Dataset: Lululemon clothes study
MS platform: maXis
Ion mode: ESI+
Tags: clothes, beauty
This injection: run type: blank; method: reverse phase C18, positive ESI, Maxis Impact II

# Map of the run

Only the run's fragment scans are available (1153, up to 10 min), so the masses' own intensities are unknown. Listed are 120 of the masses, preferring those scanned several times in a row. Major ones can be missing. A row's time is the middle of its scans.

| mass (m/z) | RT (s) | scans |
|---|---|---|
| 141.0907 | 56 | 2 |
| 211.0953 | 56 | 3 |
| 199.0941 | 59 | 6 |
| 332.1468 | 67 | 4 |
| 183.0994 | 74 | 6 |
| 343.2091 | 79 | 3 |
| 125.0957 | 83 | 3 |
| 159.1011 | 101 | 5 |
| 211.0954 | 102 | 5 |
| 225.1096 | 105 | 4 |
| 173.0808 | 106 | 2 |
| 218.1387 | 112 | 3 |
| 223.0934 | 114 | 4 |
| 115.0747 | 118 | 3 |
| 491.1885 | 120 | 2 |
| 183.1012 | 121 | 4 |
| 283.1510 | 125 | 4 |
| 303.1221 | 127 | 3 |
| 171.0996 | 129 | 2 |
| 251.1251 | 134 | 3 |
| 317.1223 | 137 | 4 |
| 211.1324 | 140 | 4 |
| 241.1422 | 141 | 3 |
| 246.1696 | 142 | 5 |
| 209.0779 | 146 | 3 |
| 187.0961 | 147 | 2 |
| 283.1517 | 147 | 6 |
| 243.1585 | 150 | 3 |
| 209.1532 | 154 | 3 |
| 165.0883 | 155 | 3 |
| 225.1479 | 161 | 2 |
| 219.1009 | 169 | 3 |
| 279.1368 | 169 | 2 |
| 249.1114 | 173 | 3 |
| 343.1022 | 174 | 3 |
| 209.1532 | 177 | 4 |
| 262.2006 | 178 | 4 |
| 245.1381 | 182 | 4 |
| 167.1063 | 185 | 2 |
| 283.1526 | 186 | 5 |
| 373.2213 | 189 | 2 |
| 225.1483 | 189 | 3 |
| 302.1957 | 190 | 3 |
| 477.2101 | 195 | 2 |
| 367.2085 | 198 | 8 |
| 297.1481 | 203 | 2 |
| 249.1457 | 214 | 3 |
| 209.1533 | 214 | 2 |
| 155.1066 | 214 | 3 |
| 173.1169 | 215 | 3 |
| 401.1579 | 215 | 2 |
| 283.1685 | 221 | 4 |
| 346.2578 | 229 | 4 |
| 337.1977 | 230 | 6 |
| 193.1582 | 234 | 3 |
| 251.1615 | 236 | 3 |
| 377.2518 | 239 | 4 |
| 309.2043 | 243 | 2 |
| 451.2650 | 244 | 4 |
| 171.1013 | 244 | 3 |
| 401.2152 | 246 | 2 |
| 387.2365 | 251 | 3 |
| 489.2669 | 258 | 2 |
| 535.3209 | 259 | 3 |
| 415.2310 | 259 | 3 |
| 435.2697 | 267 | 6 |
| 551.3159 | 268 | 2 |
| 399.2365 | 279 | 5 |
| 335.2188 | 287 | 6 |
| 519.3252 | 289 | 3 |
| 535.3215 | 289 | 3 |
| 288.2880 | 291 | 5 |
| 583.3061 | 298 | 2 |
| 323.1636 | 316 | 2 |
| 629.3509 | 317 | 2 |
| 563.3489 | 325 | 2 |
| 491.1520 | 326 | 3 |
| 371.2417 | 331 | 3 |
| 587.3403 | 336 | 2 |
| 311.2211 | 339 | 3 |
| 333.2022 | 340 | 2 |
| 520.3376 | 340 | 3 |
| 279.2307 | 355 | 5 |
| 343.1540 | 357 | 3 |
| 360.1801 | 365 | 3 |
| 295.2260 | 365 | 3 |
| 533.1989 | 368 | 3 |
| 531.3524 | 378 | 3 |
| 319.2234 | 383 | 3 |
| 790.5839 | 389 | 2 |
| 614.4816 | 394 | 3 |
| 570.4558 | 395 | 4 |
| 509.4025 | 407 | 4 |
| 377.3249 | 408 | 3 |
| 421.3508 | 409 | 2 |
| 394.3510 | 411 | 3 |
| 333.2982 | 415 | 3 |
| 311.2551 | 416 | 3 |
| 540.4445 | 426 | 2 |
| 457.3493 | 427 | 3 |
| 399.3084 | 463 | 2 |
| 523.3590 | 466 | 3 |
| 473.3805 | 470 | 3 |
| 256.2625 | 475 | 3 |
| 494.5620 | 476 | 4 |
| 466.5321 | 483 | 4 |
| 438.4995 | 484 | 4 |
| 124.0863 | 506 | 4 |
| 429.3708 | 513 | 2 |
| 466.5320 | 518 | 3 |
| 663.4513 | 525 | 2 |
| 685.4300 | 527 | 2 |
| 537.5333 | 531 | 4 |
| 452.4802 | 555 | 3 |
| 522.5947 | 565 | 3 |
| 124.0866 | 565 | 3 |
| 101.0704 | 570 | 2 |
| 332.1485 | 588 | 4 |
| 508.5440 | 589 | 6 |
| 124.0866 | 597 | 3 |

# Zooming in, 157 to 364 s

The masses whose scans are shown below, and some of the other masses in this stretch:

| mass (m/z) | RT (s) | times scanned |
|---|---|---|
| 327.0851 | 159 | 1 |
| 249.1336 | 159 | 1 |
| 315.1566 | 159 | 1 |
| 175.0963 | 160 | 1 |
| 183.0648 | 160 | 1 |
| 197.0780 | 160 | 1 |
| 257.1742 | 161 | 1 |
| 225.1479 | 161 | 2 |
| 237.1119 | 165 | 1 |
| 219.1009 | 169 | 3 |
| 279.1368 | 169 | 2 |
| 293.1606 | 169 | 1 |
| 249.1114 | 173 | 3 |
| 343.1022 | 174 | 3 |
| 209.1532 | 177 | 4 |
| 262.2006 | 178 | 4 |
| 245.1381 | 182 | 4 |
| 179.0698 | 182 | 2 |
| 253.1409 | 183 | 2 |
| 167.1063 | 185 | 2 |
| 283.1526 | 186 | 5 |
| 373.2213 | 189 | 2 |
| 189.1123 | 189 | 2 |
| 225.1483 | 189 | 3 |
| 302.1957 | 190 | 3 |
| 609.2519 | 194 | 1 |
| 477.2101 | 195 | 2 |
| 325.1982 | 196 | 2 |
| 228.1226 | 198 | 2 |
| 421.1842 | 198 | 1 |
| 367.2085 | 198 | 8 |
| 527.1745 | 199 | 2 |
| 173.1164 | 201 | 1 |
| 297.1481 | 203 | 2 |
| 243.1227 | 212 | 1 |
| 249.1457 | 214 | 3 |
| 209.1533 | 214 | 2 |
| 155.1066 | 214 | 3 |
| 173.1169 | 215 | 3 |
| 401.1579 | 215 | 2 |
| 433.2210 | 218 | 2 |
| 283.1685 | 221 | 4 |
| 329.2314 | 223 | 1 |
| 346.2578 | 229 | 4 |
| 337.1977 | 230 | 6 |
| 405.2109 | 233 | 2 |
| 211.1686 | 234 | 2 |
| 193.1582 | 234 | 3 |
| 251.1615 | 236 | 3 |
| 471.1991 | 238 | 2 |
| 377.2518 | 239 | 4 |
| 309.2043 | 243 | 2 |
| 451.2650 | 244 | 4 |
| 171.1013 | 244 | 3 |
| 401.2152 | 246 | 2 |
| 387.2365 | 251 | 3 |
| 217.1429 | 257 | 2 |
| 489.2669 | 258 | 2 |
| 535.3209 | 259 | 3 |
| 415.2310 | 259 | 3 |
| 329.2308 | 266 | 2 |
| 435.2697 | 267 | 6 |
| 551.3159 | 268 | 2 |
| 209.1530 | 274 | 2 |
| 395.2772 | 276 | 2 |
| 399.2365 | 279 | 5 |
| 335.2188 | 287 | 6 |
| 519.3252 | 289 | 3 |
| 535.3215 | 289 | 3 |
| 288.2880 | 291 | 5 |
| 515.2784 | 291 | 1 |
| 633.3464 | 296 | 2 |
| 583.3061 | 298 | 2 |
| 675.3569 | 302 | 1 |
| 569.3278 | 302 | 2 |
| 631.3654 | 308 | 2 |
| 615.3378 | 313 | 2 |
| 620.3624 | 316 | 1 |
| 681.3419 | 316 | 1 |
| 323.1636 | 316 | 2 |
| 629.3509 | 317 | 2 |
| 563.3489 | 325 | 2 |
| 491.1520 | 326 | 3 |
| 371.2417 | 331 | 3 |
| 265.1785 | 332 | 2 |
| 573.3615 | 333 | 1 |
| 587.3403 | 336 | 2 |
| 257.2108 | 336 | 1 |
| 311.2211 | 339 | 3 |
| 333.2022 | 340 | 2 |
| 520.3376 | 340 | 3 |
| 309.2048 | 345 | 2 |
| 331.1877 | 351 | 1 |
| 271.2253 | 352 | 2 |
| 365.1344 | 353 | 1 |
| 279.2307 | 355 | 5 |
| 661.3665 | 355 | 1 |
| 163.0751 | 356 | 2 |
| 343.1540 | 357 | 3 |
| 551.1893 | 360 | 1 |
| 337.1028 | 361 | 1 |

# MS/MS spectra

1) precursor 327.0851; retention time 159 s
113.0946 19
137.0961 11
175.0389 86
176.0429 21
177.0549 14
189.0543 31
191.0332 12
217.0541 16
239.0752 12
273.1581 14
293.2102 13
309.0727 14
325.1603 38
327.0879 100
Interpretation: Tentative composition C18H15O6+. This scan alone may not settle the call.

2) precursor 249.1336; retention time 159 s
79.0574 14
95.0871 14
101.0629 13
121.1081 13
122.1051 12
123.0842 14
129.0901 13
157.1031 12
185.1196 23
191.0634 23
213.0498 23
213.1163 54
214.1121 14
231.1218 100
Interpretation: Tentative composition C11H21O6+.

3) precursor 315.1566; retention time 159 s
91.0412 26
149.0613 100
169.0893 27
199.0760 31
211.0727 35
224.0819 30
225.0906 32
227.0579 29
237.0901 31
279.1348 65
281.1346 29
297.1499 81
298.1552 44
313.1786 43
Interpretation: Tentative composition C19H23O4+. This scan alone may not settle the call. Much of the strong signal is not assigned to this ion.

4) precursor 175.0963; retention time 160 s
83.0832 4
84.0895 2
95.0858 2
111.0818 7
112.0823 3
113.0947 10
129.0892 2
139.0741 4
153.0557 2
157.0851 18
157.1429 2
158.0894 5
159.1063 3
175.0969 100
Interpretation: C8H15O4+; most likely C8H14O4 as [M+H]+. No structure assigned. (p = 0.88).
Fragment ions:
m/z 175.0969 precursor
m/z 157.0851 C8H13O3+ (loss of H2O)
m/z 139.0741 C8H11O2+ (loss of 2 H2O)
m/z 129.0892 C7H13O2+ (loss of CH2O2)
m/z 113.0947 C7H13O+ (loss of CH2O3)
m/z 111.0818 C7H11O+ (loss of CH2O2 + H2O)
m/z 95.0858 C7H11+ (loss of CH4O4)

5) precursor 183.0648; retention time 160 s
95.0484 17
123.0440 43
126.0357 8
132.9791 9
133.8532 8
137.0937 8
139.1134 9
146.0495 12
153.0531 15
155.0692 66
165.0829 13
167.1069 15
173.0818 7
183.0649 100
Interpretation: C9H11O4+; most likely C9H10O4 as [M+H]+. No structure assigned. (p = 0.90).
Fragment ions:
m/z 183.0649 precursor
m/z 155.0692 C8H11O3+ (loss of CO)
m/z 153.0531 C8H9O3+ (loss of CH2O)
m/z 123.0440 C7H7O2+ (loss of C2H4O2)
m/z 95.0484 C6H7O+ (loss of C3H4O3)
Chance of each structure for C9H10O4 [M+H]+:
Syringaldehyde, COc1cc(C=O)cc(OC)c1O 0.24
4,5-dihydroxy-2-methoxy-3-methylbenzaldehyde, COc1c(C=O)cc(O)c(O)c1C 0.09
methyl 3-(furan-2-yl)-2-methyloxirane-2-carboxylate, COC(=O)C1(C)OC1c1ccco1 0.08
none of these 0.59

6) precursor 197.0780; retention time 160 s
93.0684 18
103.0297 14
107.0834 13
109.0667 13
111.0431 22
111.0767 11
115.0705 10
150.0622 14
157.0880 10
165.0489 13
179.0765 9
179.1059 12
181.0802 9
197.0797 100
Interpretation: Appears at about the same time as scan 4, and the two masses fit one molecule, C8H14O4, as [M+H]+ there and [M+Na]+ here. That would make the ion C8H14NaO4+.

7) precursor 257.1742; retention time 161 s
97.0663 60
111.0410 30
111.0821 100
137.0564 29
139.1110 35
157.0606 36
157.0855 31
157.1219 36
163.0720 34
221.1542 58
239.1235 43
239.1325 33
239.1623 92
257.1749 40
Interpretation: Tentative composition C14H25O4+.

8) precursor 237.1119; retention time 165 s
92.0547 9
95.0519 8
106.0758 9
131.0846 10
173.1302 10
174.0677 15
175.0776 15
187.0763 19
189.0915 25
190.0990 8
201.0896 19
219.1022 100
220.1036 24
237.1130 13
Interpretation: The ion is C13H17O4+. (p = 0.96).
Fragment ions:
m/z 237.1130 precursor
m/z 219.1022 C13H15O3+ (loss of H2O)
m/z 201.0896 C13H13O2+ (loss of 2 H2O)
m/z 189.0915 C12H13O2+ (loss of CH4O2)
m/z 187.0763 C12H11O2+
m/z 131.0846 C10H11+

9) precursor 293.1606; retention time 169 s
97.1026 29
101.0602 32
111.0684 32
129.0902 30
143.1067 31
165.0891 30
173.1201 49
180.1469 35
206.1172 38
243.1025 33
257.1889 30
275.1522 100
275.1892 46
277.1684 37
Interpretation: Losses from the precursor: H2O to 275.1522. Low-mass fragments fit 97.1026 C7H13+. No formula scored well. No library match.

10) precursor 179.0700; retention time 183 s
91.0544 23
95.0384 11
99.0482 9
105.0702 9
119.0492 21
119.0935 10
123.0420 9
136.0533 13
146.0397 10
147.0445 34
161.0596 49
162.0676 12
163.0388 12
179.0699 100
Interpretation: Tentative: Coniferyl aldehyde (C10H10O3, [M+H]+), Oc1ccc(C=CC=O)cc1OC, or a close isomer. Belongs to Benzenoids > Phenols.
Fragment ions:
m/z 179.0699 precursor
m/z 161.0596 C10H9O2+ (loss of H2O)
m/z 147.0445 C9H7O2+ (loss of CH4O)
m/z 119.0492 C8H7O+ (loss of C2H4O2)
m/z 105.0702 C8H9+ (loss of C2H2O3)
m/z 91.0544 C7H7+ (loss of C3H4O3)

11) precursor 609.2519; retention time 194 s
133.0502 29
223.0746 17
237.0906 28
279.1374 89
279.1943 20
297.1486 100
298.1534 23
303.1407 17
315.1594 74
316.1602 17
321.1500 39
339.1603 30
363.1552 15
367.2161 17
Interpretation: C30H41O13+; most likely C30H40O13 as [M+H]+. No structure assigned. (p = 0.94).
Fragment ions:
m/z 367.2161 C20H31O6+
m/z 339.1603 C21H23O4+
m/z 321.1500 C21H21O3+
m/z 315.1594 C19H23O4+
m/z 297.1486 C19H21O3+
m/z 279.1943 C17H27O3+
m/z 279.1374 C19H19O2+
m/z 237.0906 C16H13O2+
m/z 223.0746 C15H11O2+
m/z 133.0502 C5H9O4+

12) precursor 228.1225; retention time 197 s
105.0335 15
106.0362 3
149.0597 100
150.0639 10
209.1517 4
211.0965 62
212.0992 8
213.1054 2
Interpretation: [M+NH4]+ of C11H14O4, probably 2-(2-Hydroxyethoxy)ethyl benzoate, O=C(OCCOCCO)c1ccccc1. (p = 0.79). Likely class: Benzene and substituted derivatives.
Fragment ions:
m/z 211.0965 C11H15O4+ (loss of NH3)
m/z 149.0597 C9H9O2+
m/z 105.0335 C7H5O+ benzoyl
Chance of each structure for C11H14O4 [M+NH4]+:
2-(2-Hydroxyethoxy)ethyl benzoate, O=C(OCCOCCO)c1ccccc1 0.79
none of these 0.21

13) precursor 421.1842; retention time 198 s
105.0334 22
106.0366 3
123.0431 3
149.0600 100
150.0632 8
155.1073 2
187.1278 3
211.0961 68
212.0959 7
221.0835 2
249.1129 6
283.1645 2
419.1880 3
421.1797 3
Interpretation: Comes out with scan 12, and together they fit one molecule, C11H14O4, as [M+NH4]+ there and [2M+H]+ here. So this ion is probably C22H29O8+.
Fragment ions:
m/z 249.1129 C14H17O4+
m/z 211.0961 C11H15O4+
m/z 149.0600 C9H9O2+
m/z 105.0334 C7H5O+

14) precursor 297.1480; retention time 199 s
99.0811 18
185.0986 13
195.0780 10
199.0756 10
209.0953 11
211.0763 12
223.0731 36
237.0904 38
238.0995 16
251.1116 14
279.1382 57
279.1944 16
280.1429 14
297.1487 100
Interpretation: Tentative composition C19H21O3+. (p = 0.86).
Fragment ions:
m/z 297.1487 precursor
m/z 279.1382 C19H19O2+ (loss of H2O)
m/z 237.0904 C16H13O2+ (loss of C3H8O)
m/z 223.0731 C15H11O2+ (loss of C4H10O)
m/z 211.0763 C14H11O2+ (loss of C5H10O)
m/z 209.0953 C15H13O+ (loss of C4H8O2)
m/z 199.0756 C13H11O2+ (loss of C6H10O)
m/z 99.0811 C6H11O+

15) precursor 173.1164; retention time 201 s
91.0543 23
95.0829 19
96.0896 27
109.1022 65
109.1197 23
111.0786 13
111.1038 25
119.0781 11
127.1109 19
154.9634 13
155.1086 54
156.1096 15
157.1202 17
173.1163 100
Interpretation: Tentative composition C9H17O3+. (p = 0.75).
Fragment ions:
m/z 173.1163 precursor
m/z 155.1086 C9H15O2+ (loss of H2O)
m/z 127.1109 C8H15O+ (loss of CH2O2)
m/z 111.0786 C7H11O+ (loss of C2H6O2)
m/z 109.1022 C8H13+ (loss of CH2O2 + H2O)
m/z 91.0543 C7H7+
Chance of each structure for C9H16O3 [M+H]+:
3-ethyl-5-(hydroxymethyl)-3-methyloxan-2-one, CCC1(C)CC(CO)COC1=O 0.14
none of these 0.86

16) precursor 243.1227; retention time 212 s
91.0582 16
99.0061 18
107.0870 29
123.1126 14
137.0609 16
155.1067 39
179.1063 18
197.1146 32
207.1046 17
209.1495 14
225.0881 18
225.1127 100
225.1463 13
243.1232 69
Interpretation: The ion is C12H19O5+. (p = 0.92).
Fragment ions:
m/z 243.1232 precursor
m/z 225.1127 C12H17O4+ (loss of H2O)
m/z 179.1063 C11H15O2+ (loss of CH2O2 + H2O)
m/z 155.1067 C9H15O2+ (loss of C3H4O3)
m/z 137.0609 C8H9O2+
m/z 107.0870 C8H11+
m/z 99.0061 C4H3O3+

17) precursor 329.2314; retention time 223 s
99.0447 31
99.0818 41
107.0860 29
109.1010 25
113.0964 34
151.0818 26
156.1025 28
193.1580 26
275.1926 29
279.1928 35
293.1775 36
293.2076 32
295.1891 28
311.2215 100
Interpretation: Tentative composition C18H33O5+. This scan alone may not settle the call. Much of the strong signal is not assigned to this ion.

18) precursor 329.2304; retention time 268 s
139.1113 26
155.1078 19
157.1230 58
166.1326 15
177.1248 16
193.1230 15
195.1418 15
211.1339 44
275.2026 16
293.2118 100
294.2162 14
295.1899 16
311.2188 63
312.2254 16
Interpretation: C18H33O5+; most likely C18H32O5 as [M+H]+. No structure assigned. (p = 0.78).
Fragment ions:
m/z 311.2188 C18H31O4+ (loss of H2O)
m/z 295.1899 C17H27O4+
m/z 293.2118 C18H29O3+ (loss of 2 H2O)
m/z 275.2026 C18H27O2+ (loss of 3 H2O)
m/z 211.1339 C12H19O3+
m/z 157.1230 C9H17O2+
m/z 155.1078 C9H15O2+
m/z 139.1113 C9H15O+

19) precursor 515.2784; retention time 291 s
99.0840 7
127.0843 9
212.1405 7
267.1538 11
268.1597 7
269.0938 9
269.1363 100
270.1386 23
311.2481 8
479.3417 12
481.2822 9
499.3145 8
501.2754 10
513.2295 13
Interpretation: Tentatively dibutyl (s)-malate, CCCCOC(=O)CC(O)C(=O)OCCCC (C12H22O5, [2M+Na]+). This ion alone may not settle the call. (p = 0.51).
Fragment ions:
m/z 267.1538 C13H24NaO4+

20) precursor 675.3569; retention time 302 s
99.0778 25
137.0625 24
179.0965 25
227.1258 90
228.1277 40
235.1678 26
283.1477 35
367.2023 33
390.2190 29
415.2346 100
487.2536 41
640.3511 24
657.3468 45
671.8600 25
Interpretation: Losses from the precursor: H2O to 657.3468. Candidate ion formulas, none certain: C39H46F3N4O3+ 0.44. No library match.

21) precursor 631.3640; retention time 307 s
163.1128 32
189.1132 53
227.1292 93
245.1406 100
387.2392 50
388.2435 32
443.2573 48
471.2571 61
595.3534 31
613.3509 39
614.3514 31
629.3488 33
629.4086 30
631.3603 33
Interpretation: Losses from the precursor: H2O to 613.3509. Candidate ion formulas, none certain: C40H47N4O3+ 0.13. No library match.

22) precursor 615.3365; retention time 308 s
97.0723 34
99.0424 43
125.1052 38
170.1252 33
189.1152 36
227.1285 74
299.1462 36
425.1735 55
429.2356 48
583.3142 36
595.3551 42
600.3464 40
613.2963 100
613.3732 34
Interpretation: Losses from the precursor: CH4O to 583.3142. No formula scored well. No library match.

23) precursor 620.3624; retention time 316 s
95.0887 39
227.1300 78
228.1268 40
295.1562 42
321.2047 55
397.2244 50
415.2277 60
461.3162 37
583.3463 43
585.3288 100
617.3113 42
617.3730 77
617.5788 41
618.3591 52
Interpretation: Tentative composition C30H54NO12+. This scan alone may not settle the call.

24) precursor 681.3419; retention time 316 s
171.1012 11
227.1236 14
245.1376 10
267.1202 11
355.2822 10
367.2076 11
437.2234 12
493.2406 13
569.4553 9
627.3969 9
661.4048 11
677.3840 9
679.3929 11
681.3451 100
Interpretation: Tentative composition C33H54NaO13+. This ion alone may not settle the call.

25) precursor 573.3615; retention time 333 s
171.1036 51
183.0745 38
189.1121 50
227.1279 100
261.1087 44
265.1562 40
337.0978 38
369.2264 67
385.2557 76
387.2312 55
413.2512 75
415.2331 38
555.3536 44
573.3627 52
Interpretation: Losses from the precursor: H2O to 555.3536. No formula scored well. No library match.

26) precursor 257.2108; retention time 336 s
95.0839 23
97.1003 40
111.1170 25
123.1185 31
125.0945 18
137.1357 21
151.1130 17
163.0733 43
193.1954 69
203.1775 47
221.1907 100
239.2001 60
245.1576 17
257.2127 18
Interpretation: Tentative composition C15H29O3+. (p = 0.85).
Fragment ions:
m/z 257.2127 precursor
m/z 239.2001 C15H27O2+ (loss of H2O)
m/z 221.1907 C15H25O+ (loss of 2 H2O)
m/z 203.1775 C15H23+ (loss of 3 H2O)
m/z 193.1954 C14H25+ (loss of CH2O2 + H2O)
m/z 125.0945 C8H13O+
m/z 123.1185 C9H15+
m/z 111.1170 C8H15+
m/z 97.1003 C7H13+
m/z 95.0839 C7H11+

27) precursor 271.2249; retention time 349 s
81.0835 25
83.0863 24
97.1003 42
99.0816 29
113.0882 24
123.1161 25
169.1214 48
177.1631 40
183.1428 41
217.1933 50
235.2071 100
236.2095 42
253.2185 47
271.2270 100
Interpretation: Tentative composition C16H31O3+. This scan alone may not settle the call. (p = 0.87).
Fragment ions:
m/z 271.2270 precursor
m/z 253.2185 C16H29O2+ (loss of H2O)
m/z 235.2071 C16H27O+ (loss of 2 H2O)
m/z 217.1933 C16H25+ (loss of 3 H2O)
m/z 177.1631 C13H21+
m/z 169.1214 C10H17O2+
m/z 123.1161 C9H15+
m/z 99.0816 C6H11O+
m/z 97.1003 C7H13+
m/z 83.0863 C6H11+

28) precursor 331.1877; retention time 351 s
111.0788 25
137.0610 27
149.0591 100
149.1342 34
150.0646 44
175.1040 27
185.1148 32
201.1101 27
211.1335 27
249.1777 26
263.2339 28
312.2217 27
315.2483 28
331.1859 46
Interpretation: Tentative composition C20H27O4+. This scan alone may not settle the call.

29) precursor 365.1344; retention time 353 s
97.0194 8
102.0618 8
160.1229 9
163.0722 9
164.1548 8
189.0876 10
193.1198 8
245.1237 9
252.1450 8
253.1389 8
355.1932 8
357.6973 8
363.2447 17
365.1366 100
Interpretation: The ion is C20H22NaO5+. This ion alone may not settle the call.

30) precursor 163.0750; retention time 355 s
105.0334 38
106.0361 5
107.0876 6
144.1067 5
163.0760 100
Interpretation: Tentative composition C10H11O2+. Possibly formed in the source. (p = 0.87).
Fragment ions:
m/z 163.0760 precursor
m/z 105.0334 C7H5O+ (loss of C3H6O)

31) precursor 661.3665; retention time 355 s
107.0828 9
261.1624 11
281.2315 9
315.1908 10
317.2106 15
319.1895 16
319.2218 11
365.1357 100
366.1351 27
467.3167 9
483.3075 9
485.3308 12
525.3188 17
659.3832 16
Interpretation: Losses from the precursor: C6H8O6 to 485.3308. No formula scored well. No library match.

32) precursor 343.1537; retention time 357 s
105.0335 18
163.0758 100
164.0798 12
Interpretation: Tentatively Di(propylene glycol) dibenzoate, CC(COCC(C)OC(=O)c1ccccc1)OC(=O)c1ccccc1 (C20H22O5, [M+H]+). (p = 0.61). Likely class: Benzene and substituted derivatives.
Fragment ions:
m/z 163.0758 C10H11O2+
m/z 105.0335 C7H5O+
Chance of each structure for C20H22O5 [M+H]+:
Di(propylene glycol) dibenzoate, CC(COCC(C)OC(=O)c1ccccc1)OC(=O)c1ccccc1 0.61
2-(2-benzoyloxypropoxy)propyl benzoate, CC(COC(=O)c1ccccc1)OCC(C)OC(=O)c1ccccc1 0.11
3-(3-benzoyloxypropoxy)propyl benzoate, O=C(OCCCOCCCOC(=O)c1ccccc1)c1ccccc1 0.10
2-(1-benzoyloxypropan-2-yloxy)propyl benzoate, CC(COC(=O)c1ccccc1)OC(C)COC(=O)c1ccccc1 0.09
none of these 0.09

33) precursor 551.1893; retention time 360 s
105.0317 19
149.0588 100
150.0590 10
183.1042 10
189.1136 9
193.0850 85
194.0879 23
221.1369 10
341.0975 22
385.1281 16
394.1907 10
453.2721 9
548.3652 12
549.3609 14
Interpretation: Candidate ion formulas, none certain: C22H35N2O12S+ 0.08. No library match.

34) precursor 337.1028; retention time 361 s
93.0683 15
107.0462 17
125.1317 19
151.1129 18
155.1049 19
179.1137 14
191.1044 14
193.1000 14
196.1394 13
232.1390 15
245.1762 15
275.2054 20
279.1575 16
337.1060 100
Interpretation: Tentative composition C18H18NaO5+. This ion alone may not settle the call.

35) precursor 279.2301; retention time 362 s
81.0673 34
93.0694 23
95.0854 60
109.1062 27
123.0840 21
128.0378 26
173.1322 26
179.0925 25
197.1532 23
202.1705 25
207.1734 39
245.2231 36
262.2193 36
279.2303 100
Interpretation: Tentative composition C18H31O2+. Much of the strong signal is not assigned to this ion.

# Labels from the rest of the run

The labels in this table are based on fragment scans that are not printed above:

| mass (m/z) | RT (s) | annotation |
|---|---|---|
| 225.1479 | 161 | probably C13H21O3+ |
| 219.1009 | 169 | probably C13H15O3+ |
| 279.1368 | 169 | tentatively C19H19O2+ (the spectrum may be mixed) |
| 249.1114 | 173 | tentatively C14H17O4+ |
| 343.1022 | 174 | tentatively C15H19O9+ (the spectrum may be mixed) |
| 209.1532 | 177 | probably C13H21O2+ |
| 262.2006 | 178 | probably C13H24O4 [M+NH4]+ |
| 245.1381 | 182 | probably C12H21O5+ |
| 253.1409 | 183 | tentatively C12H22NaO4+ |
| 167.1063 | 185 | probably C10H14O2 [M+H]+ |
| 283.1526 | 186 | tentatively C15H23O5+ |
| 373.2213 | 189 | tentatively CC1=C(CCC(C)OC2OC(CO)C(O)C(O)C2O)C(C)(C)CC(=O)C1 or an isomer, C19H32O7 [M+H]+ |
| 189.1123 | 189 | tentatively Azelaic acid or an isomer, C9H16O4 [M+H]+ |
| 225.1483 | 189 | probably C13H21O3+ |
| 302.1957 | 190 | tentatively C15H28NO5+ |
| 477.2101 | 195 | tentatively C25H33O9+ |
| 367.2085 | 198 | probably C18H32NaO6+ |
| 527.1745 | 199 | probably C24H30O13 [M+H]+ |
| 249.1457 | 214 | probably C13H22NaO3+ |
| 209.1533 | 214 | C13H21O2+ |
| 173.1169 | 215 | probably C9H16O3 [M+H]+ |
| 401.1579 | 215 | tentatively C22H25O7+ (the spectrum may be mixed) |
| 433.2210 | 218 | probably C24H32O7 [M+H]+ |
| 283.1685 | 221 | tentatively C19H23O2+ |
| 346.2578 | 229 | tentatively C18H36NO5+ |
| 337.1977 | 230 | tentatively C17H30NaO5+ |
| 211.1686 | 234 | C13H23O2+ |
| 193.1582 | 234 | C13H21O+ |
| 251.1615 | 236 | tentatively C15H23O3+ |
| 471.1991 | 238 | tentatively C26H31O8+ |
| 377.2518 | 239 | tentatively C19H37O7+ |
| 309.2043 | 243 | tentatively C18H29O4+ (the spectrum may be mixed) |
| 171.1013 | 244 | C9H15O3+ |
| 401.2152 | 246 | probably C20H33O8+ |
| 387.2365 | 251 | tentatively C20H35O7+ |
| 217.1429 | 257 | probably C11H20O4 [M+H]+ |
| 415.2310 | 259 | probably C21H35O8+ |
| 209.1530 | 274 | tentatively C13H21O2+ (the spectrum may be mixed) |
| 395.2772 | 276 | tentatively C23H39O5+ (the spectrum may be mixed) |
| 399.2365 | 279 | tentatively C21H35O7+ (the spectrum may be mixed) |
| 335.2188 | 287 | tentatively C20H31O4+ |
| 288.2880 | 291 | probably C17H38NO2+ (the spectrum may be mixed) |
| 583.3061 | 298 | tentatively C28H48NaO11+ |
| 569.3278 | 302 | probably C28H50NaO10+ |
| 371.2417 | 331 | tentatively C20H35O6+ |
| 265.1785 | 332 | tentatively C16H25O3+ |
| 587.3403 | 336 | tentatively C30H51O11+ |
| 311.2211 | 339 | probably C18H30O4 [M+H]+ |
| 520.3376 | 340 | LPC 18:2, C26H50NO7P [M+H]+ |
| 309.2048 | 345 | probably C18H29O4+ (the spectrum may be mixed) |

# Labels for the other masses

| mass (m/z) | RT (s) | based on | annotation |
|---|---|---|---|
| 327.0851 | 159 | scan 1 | tentatively C18H15O6+ |
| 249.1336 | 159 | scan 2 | tentatively C11H21O6+ |
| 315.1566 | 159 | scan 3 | tentatively C19H23O4+ (the spectrum may be mixed) |
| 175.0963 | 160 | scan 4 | probably C8H14O4 [M+H]+ |
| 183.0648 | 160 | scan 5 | probably C9H10O4 [M+H]+ |
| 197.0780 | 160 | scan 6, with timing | probably [M+Na]+ of the molecule that gives 175.0963 (C8H14O4) |
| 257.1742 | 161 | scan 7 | tentatively C14H25O4+ |
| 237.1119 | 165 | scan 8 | C13H17O4+ |
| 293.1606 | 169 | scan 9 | no label |
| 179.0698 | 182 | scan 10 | tentatively Coniferyl aldehyde or an isomer, C10H10O3 [M+H]+ |
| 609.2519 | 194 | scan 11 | probably C30H40O13 [M+H]+ |
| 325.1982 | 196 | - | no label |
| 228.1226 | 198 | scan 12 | likely 2-(2-Hydroxyethoxy)ethyl benzoate, C11H14O4 [M+NH4]+, usually a lab contaminant |
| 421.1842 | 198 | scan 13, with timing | probably [2M+H]+ of the molecule that gives 228.1226 (likely 2-(2-Hydroxyethoxy)ethyl benzoate), usually a lab contaminant |
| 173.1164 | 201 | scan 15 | tentatively C9H17O3+ |
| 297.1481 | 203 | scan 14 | tentatively C19H21O3+ |
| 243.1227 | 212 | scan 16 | C12H19O5+ |
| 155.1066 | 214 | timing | probably [M+H-H2O]+ of the molecule that gives 173.1169 (C9H16O3) |
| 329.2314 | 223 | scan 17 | tentatively C18H33O5+ (the spectrum may be mixed) |
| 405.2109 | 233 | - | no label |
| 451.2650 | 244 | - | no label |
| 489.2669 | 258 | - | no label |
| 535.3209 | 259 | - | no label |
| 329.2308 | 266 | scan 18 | probably C18H32O5 [M+H]+ |
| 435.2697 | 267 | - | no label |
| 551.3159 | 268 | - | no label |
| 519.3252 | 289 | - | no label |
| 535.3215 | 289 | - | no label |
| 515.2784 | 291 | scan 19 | tentatively dibutyl (s)-malate, C12H22O5 [2M+Na]+, usually a lab contaminant |
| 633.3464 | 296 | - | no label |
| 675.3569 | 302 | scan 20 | no label |
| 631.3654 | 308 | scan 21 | no label |
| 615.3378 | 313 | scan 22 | no label |
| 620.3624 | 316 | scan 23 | tentatively C30H54NO12+ |
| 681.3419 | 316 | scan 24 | tentatively C33H54NaO13+ |
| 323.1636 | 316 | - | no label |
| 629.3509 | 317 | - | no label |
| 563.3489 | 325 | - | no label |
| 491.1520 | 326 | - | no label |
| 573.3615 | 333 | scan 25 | no label |
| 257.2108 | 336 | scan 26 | tentatively C15H29O3+ |
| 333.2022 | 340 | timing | probably [M+Na]+ of the molecule that gives 311.2211 (C18H30O4) |
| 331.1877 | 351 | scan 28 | tentatively C20H27O4+ |
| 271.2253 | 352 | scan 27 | tentatively C16H31O3+ |
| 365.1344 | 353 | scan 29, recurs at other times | probably C20H22NaO5+ (perhaps background, or a peak's tail) |
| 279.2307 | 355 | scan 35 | tentatively C18H31O2+ (the spectrum may be mixed) |
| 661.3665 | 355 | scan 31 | no label |
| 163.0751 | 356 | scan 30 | tentatively C10H11O2+ |
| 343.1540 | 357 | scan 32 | tentatively Di(propylene glycol) dibenzoate, C20H22O5 [M+H]+, usually a lab contaminant |
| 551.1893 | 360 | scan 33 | no label |
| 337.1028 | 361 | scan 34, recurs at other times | tentatively C18H18NaO5+ (perhaps background, or a peak's tail) |

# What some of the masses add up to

- At 160 s, 2 masses probably come from one molecule, C8H14O4: 175.0963 [M+H]+ and 197.0780 [M+Na]+.
- At 198 s, 2 masses probably come from one molecule, likely 2-(2-Hydroxyethoxy)ethyl benzoate (C11H14O4), usually a lab contaminant: 228.1226 [M+NH4]+ and 421.1842 [2M+H]+.
- At 215 s, 2 masses probably come from one molecule, C9H16O3: 173.1169 [M+H]+ and 155.1066 [M+H-H2O]+.
- At 339 s, 2 masses probably come from one molecule, C18H30O4: 311.2211 [M+H]+ and 333.2022 [M+Na]+.